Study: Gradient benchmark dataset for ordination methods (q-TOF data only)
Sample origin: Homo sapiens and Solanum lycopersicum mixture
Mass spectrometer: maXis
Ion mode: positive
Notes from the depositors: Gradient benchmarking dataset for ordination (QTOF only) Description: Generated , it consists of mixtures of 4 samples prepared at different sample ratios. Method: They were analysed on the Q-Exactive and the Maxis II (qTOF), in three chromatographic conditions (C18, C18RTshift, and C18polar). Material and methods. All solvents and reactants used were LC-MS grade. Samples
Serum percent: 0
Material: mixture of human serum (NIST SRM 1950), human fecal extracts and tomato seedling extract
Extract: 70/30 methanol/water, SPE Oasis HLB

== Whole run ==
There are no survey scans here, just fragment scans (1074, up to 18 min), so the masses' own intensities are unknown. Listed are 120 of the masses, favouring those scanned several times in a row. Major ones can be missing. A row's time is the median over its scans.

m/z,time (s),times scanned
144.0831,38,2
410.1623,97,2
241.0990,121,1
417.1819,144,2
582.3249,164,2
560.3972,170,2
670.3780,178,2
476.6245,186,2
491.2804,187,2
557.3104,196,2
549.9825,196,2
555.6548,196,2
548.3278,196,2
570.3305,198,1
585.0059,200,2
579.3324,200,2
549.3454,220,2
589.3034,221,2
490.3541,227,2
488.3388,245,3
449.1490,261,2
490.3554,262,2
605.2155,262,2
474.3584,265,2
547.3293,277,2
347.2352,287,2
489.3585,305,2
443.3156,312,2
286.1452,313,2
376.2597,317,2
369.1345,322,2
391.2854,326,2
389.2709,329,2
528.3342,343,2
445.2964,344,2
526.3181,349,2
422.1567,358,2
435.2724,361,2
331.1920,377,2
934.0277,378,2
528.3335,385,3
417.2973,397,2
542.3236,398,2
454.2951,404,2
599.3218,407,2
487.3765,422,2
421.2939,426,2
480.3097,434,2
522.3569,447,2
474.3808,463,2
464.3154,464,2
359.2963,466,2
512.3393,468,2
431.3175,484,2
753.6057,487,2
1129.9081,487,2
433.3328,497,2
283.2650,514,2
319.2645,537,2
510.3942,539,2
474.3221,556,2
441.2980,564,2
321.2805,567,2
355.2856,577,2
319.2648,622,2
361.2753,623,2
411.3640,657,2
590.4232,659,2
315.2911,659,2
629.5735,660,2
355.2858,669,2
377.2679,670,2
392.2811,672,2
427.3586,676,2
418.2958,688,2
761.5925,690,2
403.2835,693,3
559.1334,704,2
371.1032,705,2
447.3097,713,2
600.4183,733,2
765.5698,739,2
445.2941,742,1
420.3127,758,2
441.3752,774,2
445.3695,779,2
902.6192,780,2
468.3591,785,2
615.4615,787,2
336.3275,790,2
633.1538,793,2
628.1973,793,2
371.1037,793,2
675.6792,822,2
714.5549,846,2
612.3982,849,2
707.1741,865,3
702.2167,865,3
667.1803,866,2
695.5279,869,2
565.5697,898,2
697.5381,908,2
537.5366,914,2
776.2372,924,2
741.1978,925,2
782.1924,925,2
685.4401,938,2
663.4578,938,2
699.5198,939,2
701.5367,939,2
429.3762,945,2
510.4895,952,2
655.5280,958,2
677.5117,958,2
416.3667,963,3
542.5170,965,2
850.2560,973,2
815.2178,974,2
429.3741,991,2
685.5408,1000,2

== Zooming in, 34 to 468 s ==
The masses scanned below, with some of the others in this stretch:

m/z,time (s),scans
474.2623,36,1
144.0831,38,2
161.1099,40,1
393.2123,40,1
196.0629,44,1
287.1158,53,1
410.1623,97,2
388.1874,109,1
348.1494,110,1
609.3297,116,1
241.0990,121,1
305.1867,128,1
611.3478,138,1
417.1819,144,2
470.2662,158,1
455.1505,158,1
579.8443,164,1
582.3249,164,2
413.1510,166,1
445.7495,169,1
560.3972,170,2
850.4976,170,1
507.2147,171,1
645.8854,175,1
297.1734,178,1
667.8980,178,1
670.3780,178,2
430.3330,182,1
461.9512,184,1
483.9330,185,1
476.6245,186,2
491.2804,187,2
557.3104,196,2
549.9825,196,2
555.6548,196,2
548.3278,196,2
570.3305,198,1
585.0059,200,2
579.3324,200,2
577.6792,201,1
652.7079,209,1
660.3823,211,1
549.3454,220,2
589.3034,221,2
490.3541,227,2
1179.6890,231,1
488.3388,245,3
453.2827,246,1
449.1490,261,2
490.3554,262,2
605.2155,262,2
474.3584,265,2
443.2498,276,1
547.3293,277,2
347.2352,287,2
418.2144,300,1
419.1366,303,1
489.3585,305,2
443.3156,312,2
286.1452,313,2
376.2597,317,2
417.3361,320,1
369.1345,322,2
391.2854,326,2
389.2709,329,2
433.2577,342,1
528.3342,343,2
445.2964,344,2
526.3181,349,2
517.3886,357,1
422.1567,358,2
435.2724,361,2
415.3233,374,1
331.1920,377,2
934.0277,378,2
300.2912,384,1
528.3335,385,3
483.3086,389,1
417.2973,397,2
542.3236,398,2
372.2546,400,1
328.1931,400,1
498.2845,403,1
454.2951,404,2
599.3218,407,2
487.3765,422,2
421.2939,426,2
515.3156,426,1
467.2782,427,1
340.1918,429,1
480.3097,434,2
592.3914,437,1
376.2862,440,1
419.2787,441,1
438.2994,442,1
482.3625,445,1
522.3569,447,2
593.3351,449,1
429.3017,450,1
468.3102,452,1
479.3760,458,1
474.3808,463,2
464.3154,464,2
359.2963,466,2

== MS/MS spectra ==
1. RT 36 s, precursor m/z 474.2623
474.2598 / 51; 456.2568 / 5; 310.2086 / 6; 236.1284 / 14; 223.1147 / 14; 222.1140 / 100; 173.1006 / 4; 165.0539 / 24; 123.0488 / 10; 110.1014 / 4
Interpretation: [M+H]+ of C25H35N3O6, probably Di-dihydrocaffeoyl spermidine, O=C(CCc1ccc(O)c(O)c1)NCCCCNCCCNC(=O)CCc1ccc(O)c(O)c1. Estimated probability 0.76. Likely class: Phenols.
Peak assignments:
  165.0539 C7H7N3O2+•
  222.1140 C12H16NO3+ from *CCCNC(=O)CCc1ccc(O)c(O)c1
  236.1284 C13H18NO3+ from *CCCCNC(=O)CCc1ccc(O)c(O)c1
  474.2598 C25H36N3O6+ precursor
Ranked candidates for C25H35N3O6 [M+H]+:
  Di-dihydrocaffeoyl spermidine, O=C(CCc1ccc(O)c(O)c1)NCCCCNCCCNC(=O)CCc1ccc(O)c(O)c1 (76%)
  NCCCCN(CCCNC(=O)CCc1ccc(O)c(O)c1)C(=O)CCc1ccc(O)c(O)c1 (6%)
  NCCCNCCCCN(C(=O)CCc1ccc(O)c(O)c1)C(=O)CCc1ccc(O)c(O)c1 (3%)
  NCCCN(CCCCNC(=O)CCc1ccc(O)c(O)c1)C(=O)CCc1ccc(O)c(O)c1 (3%)
  not listed (12%)

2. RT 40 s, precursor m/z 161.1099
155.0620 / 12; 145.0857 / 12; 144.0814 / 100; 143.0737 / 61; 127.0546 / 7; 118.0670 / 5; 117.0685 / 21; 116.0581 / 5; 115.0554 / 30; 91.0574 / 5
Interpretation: Small ions: 144.0814 C10H10N+, 115.0554 C9H7+.

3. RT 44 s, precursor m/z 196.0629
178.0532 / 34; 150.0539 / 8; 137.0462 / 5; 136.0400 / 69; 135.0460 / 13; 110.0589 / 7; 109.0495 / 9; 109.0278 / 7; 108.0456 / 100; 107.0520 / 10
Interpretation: Precursor loses H2O to 178.0532. Small ions: 108.0456 C6H6NO+.

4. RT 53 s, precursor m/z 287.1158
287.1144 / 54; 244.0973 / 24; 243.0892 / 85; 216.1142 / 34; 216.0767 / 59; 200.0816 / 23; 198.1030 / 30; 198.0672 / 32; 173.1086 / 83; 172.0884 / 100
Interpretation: Likely formula C14H14N4O3 ([M+H]+, ion C14H15N4O3+). Estimated probability 0.97. Likely class: Pteridines and derivatives.
Peak assignments:
  172.0884 C10H10N3+ (C4H5NO3 lost)
  173.1086 C11H13N2+ (C3H2N2O3 lost)
  198.0672 C11H8N3O+ (C3H7NO2 lost)
  198.1030 C12H12N3+ (C2H3NO3 lost)
  200.0816 C11H10N3O+ (C3H5NO2 lost)
  216.0767 C11H10N3O2+ (C3H5NO lost)
  216.1142 C12H14N3O+ (C2HNO2 lost)
  243.0892 C12H11N4O2+ (C2H4O lost)
  287.1144 C14H15N4O3+ precursor
Ranked candidates for C14H14N4O3 [M+H]+:
  10-(2-hydroxyethyl)-7,8-dimethylbenzo[g]pteridine-2,4-dione, Cc1cc2nc3c(=O)[nH]c(=O)nc-3n(CCO)c2cc1C (57%)
  not listed (43%)

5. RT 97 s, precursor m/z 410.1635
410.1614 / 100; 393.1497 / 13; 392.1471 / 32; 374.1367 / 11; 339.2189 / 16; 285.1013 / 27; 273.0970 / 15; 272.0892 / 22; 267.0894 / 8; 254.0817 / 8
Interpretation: Composition C23H24NO6+; not identified further. A better scan would help confirm this.

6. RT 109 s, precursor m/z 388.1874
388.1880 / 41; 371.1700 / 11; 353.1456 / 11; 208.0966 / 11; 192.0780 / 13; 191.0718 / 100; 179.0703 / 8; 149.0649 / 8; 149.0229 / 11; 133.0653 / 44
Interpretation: Likely formula C20H25N3O5 ([M+H]+, ion C20H26N3O5+). Estimated probability 0.80.
Peak assignments:
  133.0653 C9H9O+
  191.0718 C11H11O3+ (C9H15N3O2 lost)
  208.0966 C11H14NO3+ (C9H12N2O2 lost)
  388.1880 C20H26N3O5+ precursor

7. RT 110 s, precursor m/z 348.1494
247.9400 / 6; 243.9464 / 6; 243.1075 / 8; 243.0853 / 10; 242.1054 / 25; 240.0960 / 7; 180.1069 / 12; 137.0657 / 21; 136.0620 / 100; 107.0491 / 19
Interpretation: Best ion formula, uncertain: C19H18N5O2+. A better scan would help confirm this. Estimated probability 0.60.
Peak assignments:
  107.0491 C7H7O+
  136.0620 C5H6N5+
  242.1054 C12H12N5O+ (C7H6O lost)

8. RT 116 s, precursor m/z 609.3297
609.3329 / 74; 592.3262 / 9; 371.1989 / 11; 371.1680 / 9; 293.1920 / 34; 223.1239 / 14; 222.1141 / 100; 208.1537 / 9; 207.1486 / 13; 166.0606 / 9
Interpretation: Likely formula C33H44N4O7 ([M+H]+, ion C33H45N4O7+). Estimated probability 0.77.
Peak assignments:
  222.1141 C12H16NO3+
  223.1239 C15H15N2+
  293.1920 C21H25O+
  371.1680 C25H23O3+
  371.1989 C21H27N2O4+
  609.3329 C33H45N4O7+ precursor

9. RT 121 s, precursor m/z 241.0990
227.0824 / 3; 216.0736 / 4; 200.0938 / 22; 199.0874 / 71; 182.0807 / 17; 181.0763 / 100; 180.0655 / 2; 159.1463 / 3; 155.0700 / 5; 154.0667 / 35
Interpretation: Likely formula C14H12N2O2 ([M+H]+, ion C14H13N2O2+). A better scan would help confirm this. Estimated probability 0.85.
Peak assignments:
  154.0667 C11H8N+ (C3H5NO2 lost)
  181.0763 C12H9N2+ (C2H4O2 lost)
  199.0874 C12H11N2O+ (C2H2O lost)

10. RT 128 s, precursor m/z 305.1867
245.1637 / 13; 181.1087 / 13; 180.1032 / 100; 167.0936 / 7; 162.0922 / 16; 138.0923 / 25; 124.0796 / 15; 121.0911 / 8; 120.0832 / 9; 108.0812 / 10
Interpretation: Likely formula C17H24N2O3 ([M+H]+, ion C17H25N2O3+). A better scan would help confirm this. Estimated probability 0.76.
Peak assignments:
  108.0812 C7H10N+ (C10H15NO3 lost)
  138.0923 C8H12NO+ (C9H13NO2 lost)
  162.0922 C10H12NO+ (C7H13NO2 lost)
  180.1032 C10H14NO2+ (C7H11NO lost)

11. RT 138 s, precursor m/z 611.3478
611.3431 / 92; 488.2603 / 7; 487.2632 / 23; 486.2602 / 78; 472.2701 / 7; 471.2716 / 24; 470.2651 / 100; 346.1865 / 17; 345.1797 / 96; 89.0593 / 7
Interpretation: Best ion formula, uncertain: C33H47N4O7+. Estimated probability 0.64.
Peak assignments:
  345.1797 C14H25N4O6+
  470.2651 C26H36N3O5+ (C7H11NO2 lost)
  486.2602 C26H36N3O6+ (C7H11NO lost)
  611.3431 C33H47N4O7+ precursor

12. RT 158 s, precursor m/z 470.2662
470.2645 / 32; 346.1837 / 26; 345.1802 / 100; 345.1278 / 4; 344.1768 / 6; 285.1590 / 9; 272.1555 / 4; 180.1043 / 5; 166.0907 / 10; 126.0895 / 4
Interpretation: Best ion formula, uncertain: C26H36N3O5+. Possibly formed in the source.

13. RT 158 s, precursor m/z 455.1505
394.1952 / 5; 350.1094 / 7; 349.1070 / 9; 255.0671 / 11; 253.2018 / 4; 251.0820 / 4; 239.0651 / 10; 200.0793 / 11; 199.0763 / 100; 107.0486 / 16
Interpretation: Likely formula C28H22O6 ([M+H]+, ion C28H23O6+). A better scan would help confirm this. Estimated probability 0.82.
Peak assignments:
  199.0763 C13H11O2+
  255.0671 C15H11O4+
  349.1070 C21H17O5+ (C7H6O lost)
Ranked candidates for C28H22O6 [M+H]+:
  epsilon-viniferin, Oc1ccc(C=Cc2cc(O)cc3c2C(c2cc(O)cc(O)c2)C(c2ccc(O)cc2)O3)cc1 (29%)
  Oc1ccc(C=Cc2cc(O)cc3c2C(c2ccc(O)cc2O)C(c2ccc(O)cc2)O3)cc1 (7%)
  Gnetin c, Oc1ccc(C=Cc2cc(O)c3c(c2)OC(c2ccc(O)cc2)C3c2cc(O)cc(O)c2)cc1 (3%)
  not listed (61%)

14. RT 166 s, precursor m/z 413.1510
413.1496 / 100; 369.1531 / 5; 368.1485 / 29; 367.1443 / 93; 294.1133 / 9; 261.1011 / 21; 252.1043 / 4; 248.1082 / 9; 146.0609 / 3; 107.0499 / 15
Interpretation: Likely formula C25H20N2O4 ([M+H]+, ion C25H21N2O4+). Estimated probability 0.80.
Peak assignments:
  107.0499 C7H7O+
  248.1082 C17H14NO+ (C8H7NO3 lost)
  252.1043 C16H14NO2+ (C9H7NO2 lost)
  261.1011 C14H15NO4+•
  294.1133 C18H16NO3+ (C7H5NO lost)
  367.1443 C24H19N2O2+ (CH2O2 lost)
  413.1496 C25H21N2O4+ precursor

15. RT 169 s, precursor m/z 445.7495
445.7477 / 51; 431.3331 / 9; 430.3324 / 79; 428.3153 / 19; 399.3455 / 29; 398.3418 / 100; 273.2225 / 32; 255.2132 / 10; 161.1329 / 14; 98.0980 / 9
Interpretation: Small ions: 161.1329 C12H17+, 98.0980 C6H12N+.

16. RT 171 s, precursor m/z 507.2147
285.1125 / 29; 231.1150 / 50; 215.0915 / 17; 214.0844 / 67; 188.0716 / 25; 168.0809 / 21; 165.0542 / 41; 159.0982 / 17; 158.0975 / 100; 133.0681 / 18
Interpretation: Small ions: 158.0975 C11H12N+.

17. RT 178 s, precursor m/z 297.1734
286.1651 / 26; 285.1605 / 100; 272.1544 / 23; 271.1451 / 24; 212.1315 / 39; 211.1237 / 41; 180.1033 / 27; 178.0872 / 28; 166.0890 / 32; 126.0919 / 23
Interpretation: No confident match or formula.

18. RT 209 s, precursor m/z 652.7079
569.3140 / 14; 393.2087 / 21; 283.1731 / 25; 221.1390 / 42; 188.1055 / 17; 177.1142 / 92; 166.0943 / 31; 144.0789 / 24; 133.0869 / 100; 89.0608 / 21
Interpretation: Small ions: 89.0608 C4H9O2+. Possible markers: 89.0608 (polyethylene glycol unit).

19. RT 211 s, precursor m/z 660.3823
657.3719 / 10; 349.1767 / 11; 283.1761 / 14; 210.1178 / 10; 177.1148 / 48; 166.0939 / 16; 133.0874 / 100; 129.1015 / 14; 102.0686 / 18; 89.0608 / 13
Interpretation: Small ions: 133.0874 C6H13O3+, 89.0608 C4H9O2+. Possible markers: 133.0874 (polyethylene glycol unit).

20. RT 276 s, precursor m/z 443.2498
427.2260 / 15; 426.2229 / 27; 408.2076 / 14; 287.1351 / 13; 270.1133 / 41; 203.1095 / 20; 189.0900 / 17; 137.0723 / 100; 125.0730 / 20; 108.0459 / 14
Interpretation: Precursor loses NH3 to 426.2229. Small ions: 108.0459 C6H6NO+.

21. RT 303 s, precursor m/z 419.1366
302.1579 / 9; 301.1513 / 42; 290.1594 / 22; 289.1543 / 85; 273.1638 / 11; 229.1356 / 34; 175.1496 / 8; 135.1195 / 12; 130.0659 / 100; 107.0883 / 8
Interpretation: Small ions: 130.0659 C9H8N+. Possible markers: 130.0659 (indole methylene).

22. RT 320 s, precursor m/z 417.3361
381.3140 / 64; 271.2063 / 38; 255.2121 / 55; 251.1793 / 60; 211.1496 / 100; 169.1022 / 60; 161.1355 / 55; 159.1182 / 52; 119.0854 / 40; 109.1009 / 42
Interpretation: Best ion formula, uncertain: C27H45O3+. Estimated probability 0.54.
Peak assignments:
  109.1009 C8H13+
  119.0854 C9H11+
  159.1182 C12H15+
  169.1022 C13H13+
  211.1496 C16H19+
  255.2121 C19H27+ (C8H18O3 lost)
  271.2063 C19H27O+ (C8H18O2 lost)

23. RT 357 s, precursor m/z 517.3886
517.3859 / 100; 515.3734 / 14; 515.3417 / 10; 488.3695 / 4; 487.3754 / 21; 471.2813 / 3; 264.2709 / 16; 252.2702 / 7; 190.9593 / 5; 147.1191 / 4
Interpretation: No confident match or formula.

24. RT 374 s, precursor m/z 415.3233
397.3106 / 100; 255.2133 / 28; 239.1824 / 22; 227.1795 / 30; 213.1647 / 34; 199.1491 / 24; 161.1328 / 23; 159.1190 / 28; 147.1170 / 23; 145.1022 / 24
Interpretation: C27H46O5, seen as [M+H-2H2O]+. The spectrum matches trihydroxycholestanoic acid, CC(CCCC(C)C1CCC2C3C(O)CC4CC(O)CCC4(C)C3CC(O)C12C)C(=O)O (MSI level 2). (Steroids and steroid derivatives).
Peak assignments:
  145.1022 C11H13+
  147.1170 C11H15+
  161.1328 C12H17+
  199.1491 C15H19+
  213.1647 C16H21+
  227.1795 C17H23+ (C10H20O3 lost)
  239.1824 C18H23+ (C9H20O3 lost)
  255.2133 C19H27+ (C8H16O3 lost)
  397.3106 C27H41O2+ (H2O lost)

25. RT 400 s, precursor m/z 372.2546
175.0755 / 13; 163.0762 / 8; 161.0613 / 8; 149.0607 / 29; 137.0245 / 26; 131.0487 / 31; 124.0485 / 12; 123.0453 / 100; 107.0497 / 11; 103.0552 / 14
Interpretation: Composition C23H34NO3+; not identified further. Estimated probability 0.99.
Peak assignments:
  103.0552 C8H7+
  107.0497 C7H7O+
  123.0453 C7H7O2+
  137.0245 C7H5O3+
  149.0607 C9H9O2+
  161.0613 C10H9O2+
  163.0762 C10H11O2+
  175.0755 C11H11O2+ (C12H23NO lost)

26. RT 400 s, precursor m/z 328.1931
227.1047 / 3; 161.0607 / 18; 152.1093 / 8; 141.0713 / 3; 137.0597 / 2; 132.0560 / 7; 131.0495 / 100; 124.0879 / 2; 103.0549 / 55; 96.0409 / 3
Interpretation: Composition C20H26NO3+; not identified further. Estimated probability 1.00. Likely class: Benzodioxoles.
Peak assignments:
  103.0549 C8H7+
  131.0495 C9H7O+ (C11H19NO2 lost)
  161.0607 C10H9O2+ (C10H17NO lost)

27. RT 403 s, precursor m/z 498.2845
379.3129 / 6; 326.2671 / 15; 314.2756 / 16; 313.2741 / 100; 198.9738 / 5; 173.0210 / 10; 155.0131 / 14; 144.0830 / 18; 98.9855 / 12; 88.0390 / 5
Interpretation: Composition C22H45NO9P+; not identified further. Estimated probability 1.00. Likely class: Glycerophospholipids.
Peak assignments:
  88.0390 C3H6NO2+
  98.9855 H4O4P+
  173.0210 C3H10O6P+
  313.2741 C19H37O3+ (C3H8NO6P lost)

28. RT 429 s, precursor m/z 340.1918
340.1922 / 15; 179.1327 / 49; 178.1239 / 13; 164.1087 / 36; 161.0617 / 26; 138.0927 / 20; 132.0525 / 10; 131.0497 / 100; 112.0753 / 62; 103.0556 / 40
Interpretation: Composition C21H26NO3+; not identified further. Estimated probability 0.99. Likely class: Benzodioxoles.
Peak assignments:
  103.0556 C8H7+
  112.0753 C6H10NO+
  131.0497 C9H7O+
  138.0927 C8H12NO+
  161.0617 C10H9O2+ (C11H17NO lost)
  164.1087 C10H14NO+ (C11H12O2 lost)
  178.1239 C11H16NO+ (C10H10O2 lost)
  179.1327 C11H17NO+•
  340.1922 C21H26NO3+ precursor

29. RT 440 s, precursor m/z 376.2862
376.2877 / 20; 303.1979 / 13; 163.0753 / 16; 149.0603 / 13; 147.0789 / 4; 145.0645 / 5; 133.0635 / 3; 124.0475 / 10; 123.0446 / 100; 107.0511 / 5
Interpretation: Composition C23H38NO3+; not identified further. Estimated probability 0.99. Likely class: Phenols.
Peak assignments:
  123.0446 C7H7O2+
  149.0603 C9H9O2+
  163.0753 C10H11O2+
  303.1979 C19H27O3+ (C4H11N lost)
  376.2877 C23H38NO3+ precursor

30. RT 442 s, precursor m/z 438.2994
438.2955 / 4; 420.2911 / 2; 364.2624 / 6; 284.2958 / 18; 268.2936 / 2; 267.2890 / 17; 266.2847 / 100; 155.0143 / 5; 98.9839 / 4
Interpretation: [M+H]+ of LPE O-16:1, C21H44NO6P; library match, given at the level the spectrum supports. Compound class: ether lysophosphatidylethanolamine.
Peak assignments:
  98.9839 H4O4P+
  266.2847 C18H36N+ (C3H9O6P lost)
  284.2958 C18H38NO+ (C3H7O5P lost)
  420.2911 C21H43NO5P+ (H2O lost)
  438.2955 C21H45NO6P+ precursor

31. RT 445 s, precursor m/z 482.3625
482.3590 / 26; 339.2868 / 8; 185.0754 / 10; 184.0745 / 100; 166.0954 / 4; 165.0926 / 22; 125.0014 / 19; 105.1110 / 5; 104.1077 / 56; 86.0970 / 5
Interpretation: C24H52NO6P, [M+H]+: LPC O-16:0 or an isomer (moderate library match). Class: ether lysophosphatidylcholine.
Peak assignments:
  86.0970 C5H12N+
  104.1077 C5H14NO+
  125.0014 C2H6O4P+
  184.0745 C5H15NO4P+
  482.3590 C24H53NO6P+ precursor

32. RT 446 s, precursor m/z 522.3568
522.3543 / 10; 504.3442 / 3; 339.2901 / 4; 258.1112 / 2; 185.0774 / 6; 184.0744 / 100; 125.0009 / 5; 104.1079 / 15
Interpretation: LPC 18:1, C26H52NO7P, [M+H]+; lysophosphatidylcholine by its class-specific fragments.
Peak assignments:
  104.1079 C5H14NO+
  125.0009 C2H6O4P+
  184.0744 C5H15NO4P+
  522.3543 C26H53NO7P+ precursor

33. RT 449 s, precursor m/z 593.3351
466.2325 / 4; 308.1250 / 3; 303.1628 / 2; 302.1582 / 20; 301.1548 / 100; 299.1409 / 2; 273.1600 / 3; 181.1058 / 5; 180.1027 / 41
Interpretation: Likely formula C33H44N4O6 ([M+H]+, ion C33H45N4O6+). Estimated probability 0.99. Likely class: Tetrapyrroles and derivatives.
Peak assignments:
  180.1027 C10H14NO2+
  301.1548 C17H21N2O3+

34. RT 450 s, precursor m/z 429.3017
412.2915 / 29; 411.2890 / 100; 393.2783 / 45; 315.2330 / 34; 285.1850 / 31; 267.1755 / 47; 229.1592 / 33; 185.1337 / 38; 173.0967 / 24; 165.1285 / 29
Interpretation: Composition C27H41O4+; not identified further. Estimated probability 1.00.
Peak assignments:
  165.1285 C11H17O+
  173.0967 C12H13O+
  185.1337 C14H17+
  229.1592 C16H21O+
  267.1755 C19H23O+ (C8H18O3 lost)
  285.1850 C19H25O2+ (C8H16O2 lost)
  315.2330 C21H31O2+ (C6H10O2 lost)
  411.2890 C27H39O3+ (H2O lost)
Ranked candidates for C27H40O4 [M+H]+:
  Gentrogenin, CC1CCC2(OC1)OC1CC3C4CC=C5CC(O)CCC5(C)C4CC(=O)C3(C)C1C2C (14%)
  not listed (86%)

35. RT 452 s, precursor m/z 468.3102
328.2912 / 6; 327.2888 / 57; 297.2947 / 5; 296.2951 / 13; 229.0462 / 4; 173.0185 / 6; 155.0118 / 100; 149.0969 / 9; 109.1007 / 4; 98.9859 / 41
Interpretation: lysophosphatidylethanolamine; LPE 17:0; C22H46NO7P; [M+H]+. The spectrum gives chain length, not branching or attachment site.
Peak assignments:
  98.9859 H4O4P+
  149.0969 C10H13O+
  155.0118 C3H8O5P+
  296.2951 C19H38NO+ (C3H9O6P lost)

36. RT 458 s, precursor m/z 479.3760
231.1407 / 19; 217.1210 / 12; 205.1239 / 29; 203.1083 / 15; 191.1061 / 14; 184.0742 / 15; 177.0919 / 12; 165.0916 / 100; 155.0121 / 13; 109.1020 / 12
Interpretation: Likely formula C29H50O5 ([M+H]+, ion C29H51O5+). Estimated probability 0.93. Likely class: Prenol lipids.
Peak assignments:
  109.1020 C8H13+
  165.0916 C10H13O2+
  177.0919 C11H13O2+
  203.1083 C13H15O2+
  205.1239 C13H17O2+
  231.1407 C15H19O2+
Ranked candidates for C29H50O5 [M+H]+:
  Cc1c(C)c2c(c(C)c1O)CCC(C)(CCCC(C)CCCC(C)(O)CCC(O)C(C)(C)O)O2 (29%)
  Cc1c(C)c2c(c(C)c1O)CCC(C)(CCCC(CO)CCCC(CO)CCCC(C)CO)O2 (9%)
  CCC(O)C(O)CCC(C)(O)CCCC(C)CCCC1(C)CCc2c(C)c(O)c(C)c(C)c2O1 (8%)
  not listed (54%)

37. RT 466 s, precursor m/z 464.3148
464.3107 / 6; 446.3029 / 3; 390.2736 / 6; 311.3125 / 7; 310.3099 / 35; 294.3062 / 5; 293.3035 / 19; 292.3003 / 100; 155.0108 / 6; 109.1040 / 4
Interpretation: Likely formula C23H46NO6P ([M+H]+, ion C23H47NO6P+). Estimated probability 0.98. Likely class: Glycerophospholipids.
Peak assignments:
  155.0108 C3H8O5P+
  292.3003 C20H38N+ (C3H9O6P lost)
Ranked candidates for C23H46NO6P [M+H]+:
  CCCCCC=CCC=CCCCCCCCCNCCOP(=O)(O)OCC(O)CO (in silico) (14%)
  not listed (86%)

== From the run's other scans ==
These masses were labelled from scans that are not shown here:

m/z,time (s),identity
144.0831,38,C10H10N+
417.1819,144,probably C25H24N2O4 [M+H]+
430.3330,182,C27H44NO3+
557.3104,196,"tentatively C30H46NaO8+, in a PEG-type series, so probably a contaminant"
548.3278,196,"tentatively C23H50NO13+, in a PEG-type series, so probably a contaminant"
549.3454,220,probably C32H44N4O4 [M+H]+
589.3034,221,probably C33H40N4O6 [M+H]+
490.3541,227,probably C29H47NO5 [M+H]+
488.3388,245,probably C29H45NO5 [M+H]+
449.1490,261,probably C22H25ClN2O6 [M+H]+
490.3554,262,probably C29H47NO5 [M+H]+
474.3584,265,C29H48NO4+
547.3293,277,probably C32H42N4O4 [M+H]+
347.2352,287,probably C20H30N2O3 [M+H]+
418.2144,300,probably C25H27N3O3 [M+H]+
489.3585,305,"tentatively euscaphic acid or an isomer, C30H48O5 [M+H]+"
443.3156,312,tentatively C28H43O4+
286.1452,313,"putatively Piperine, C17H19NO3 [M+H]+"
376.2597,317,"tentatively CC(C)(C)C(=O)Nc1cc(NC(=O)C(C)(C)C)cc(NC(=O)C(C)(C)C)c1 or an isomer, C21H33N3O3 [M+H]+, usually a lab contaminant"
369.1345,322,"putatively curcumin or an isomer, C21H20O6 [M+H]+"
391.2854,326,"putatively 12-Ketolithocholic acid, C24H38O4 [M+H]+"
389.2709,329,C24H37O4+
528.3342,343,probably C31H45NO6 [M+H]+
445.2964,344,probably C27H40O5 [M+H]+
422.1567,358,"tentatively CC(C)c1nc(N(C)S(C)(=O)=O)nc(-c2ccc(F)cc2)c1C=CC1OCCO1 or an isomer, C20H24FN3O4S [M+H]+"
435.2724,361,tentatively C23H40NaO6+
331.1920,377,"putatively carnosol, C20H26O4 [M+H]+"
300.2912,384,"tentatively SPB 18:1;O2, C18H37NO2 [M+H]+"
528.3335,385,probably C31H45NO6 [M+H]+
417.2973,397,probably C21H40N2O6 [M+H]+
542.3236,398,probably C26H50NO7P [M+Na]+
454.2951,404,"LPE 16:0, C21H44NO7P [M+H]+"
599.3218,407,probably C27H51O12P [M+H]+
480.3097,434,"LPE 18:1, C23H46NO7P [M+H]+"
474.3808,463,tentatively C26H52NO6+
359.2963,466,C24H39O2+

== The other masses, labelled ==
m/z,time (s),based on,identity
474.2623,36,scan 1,"likely Di-dihydrocaffeoyl spermidine, C25H35N3O6 [M+H]+"
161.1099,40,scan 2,unlabelled
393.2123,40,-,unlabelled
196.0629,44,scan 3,unlabelled
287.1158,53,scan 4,probably C14H14N4O3 [M+H]+
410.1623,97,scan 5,probably C23H24NO6+
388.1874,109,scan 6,probably C20H25N3O5 [M+H]+
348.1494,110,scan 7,tentatively C19H18N5O2+
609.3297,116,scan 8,probably C33H44N4O7 [M+H]+
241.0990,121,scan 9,probably C14H12N2O2 [M+H]+
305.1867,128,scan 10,probably C17H24N2O3 [M+H]+
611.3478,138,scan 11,tentatively C33H47N4O7+
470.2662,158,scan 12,tentatively C26H36N3O5+
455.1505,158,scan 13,probably C28H22O6 [M+H]+
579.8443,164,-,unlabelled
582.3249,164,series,"likely a PEG-type polymer or detergent, in a series 44.026 Da apart in neutral mass"
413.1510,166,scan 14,probably C25H20N2O4 [M+H]+
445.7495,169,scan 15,unlabelled
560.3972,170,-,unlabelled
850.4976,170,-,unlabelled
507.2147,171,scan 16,unlabelled
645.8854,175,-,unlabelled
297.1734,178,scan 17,unlabelled
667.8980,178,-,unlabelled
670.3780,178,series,"likely a PEG-type polymer or detergent, in a series 44.026 Da apart in neutral mass"
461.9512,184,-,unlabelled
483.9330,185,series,"likely a PEG-type polymer or detergent, in a series 44.026 Da apart in neutral mass"
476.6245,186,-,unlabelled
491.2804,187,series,"likely a PEG-type polymer or detergent, in a series 44.026 Da apart in neutral mass"
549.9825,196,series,"likely a PEG-type polymer or detergent, in a series 44.026 Da apart in neutral mass"
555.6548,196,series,"likely a PEG-type polymer or detergent, in a series 44.026 Da apart in neutral mass"
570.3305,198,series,"likely a PEG-type polymer or detergent, in a series 44.026 Da apart in neutral mass"
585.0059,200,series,"likely a PEG-type polymer or detergent, in a series 44.026 Da apart in neutral mass"
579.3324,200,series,"likely a PEG-type polymer or detergent, in a series 44.026 Da apart in neutral mass"
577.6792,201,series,"likely a PEG-type polymer or detergent, in a series 44.026 Da apart in neutral mass"
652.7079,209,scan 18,unlabelled
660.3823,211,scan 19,unlabelled
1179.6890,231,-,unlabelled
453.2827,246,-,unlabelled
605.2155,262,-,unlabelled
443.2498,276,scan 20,unlabelled
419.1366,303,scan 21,unlabelled
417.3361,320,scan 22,tentatively C27H45O3+
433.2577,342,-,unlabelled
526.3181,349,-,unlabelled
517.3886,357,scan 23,unlabelled
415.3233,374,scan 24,"putatively trihydroxycholestanoic acid, C27H46O5 [M+H-2H2O]+"
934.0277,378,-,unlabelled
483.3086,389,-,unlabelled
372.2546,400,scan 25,C23H34NO3+
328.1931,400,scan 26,C20H26NO3+
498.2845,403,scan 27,C22H45NO9P+
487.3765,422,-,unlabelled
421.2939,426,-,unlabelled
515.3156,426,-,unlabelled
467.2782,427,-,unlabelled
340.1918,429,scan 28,C21H26NO3+
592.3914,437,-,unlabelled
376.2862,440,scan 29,C23H38NO3+
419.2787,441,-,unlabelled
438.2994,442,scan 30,"putatively LPE O-16:1, C21H44NO6P [M+H]+"
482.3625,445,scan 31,"tentatively LPC O-16:0 or an isomer, C24H52NO6P [M+H]+"
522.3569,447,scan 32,"LPC 18:1, C26H52NO7P [M+H]+"
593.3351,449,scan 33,probably C33H44N4O6 [M+H]+
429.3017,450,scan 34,C27H41O4+
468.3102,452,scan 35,"LPE 17:0, C22H46NO7P [M+H]+"
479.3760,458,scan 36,probably C29H50O5 [M+H]+
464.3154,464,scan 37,probably C23H46NO6P [M+H]+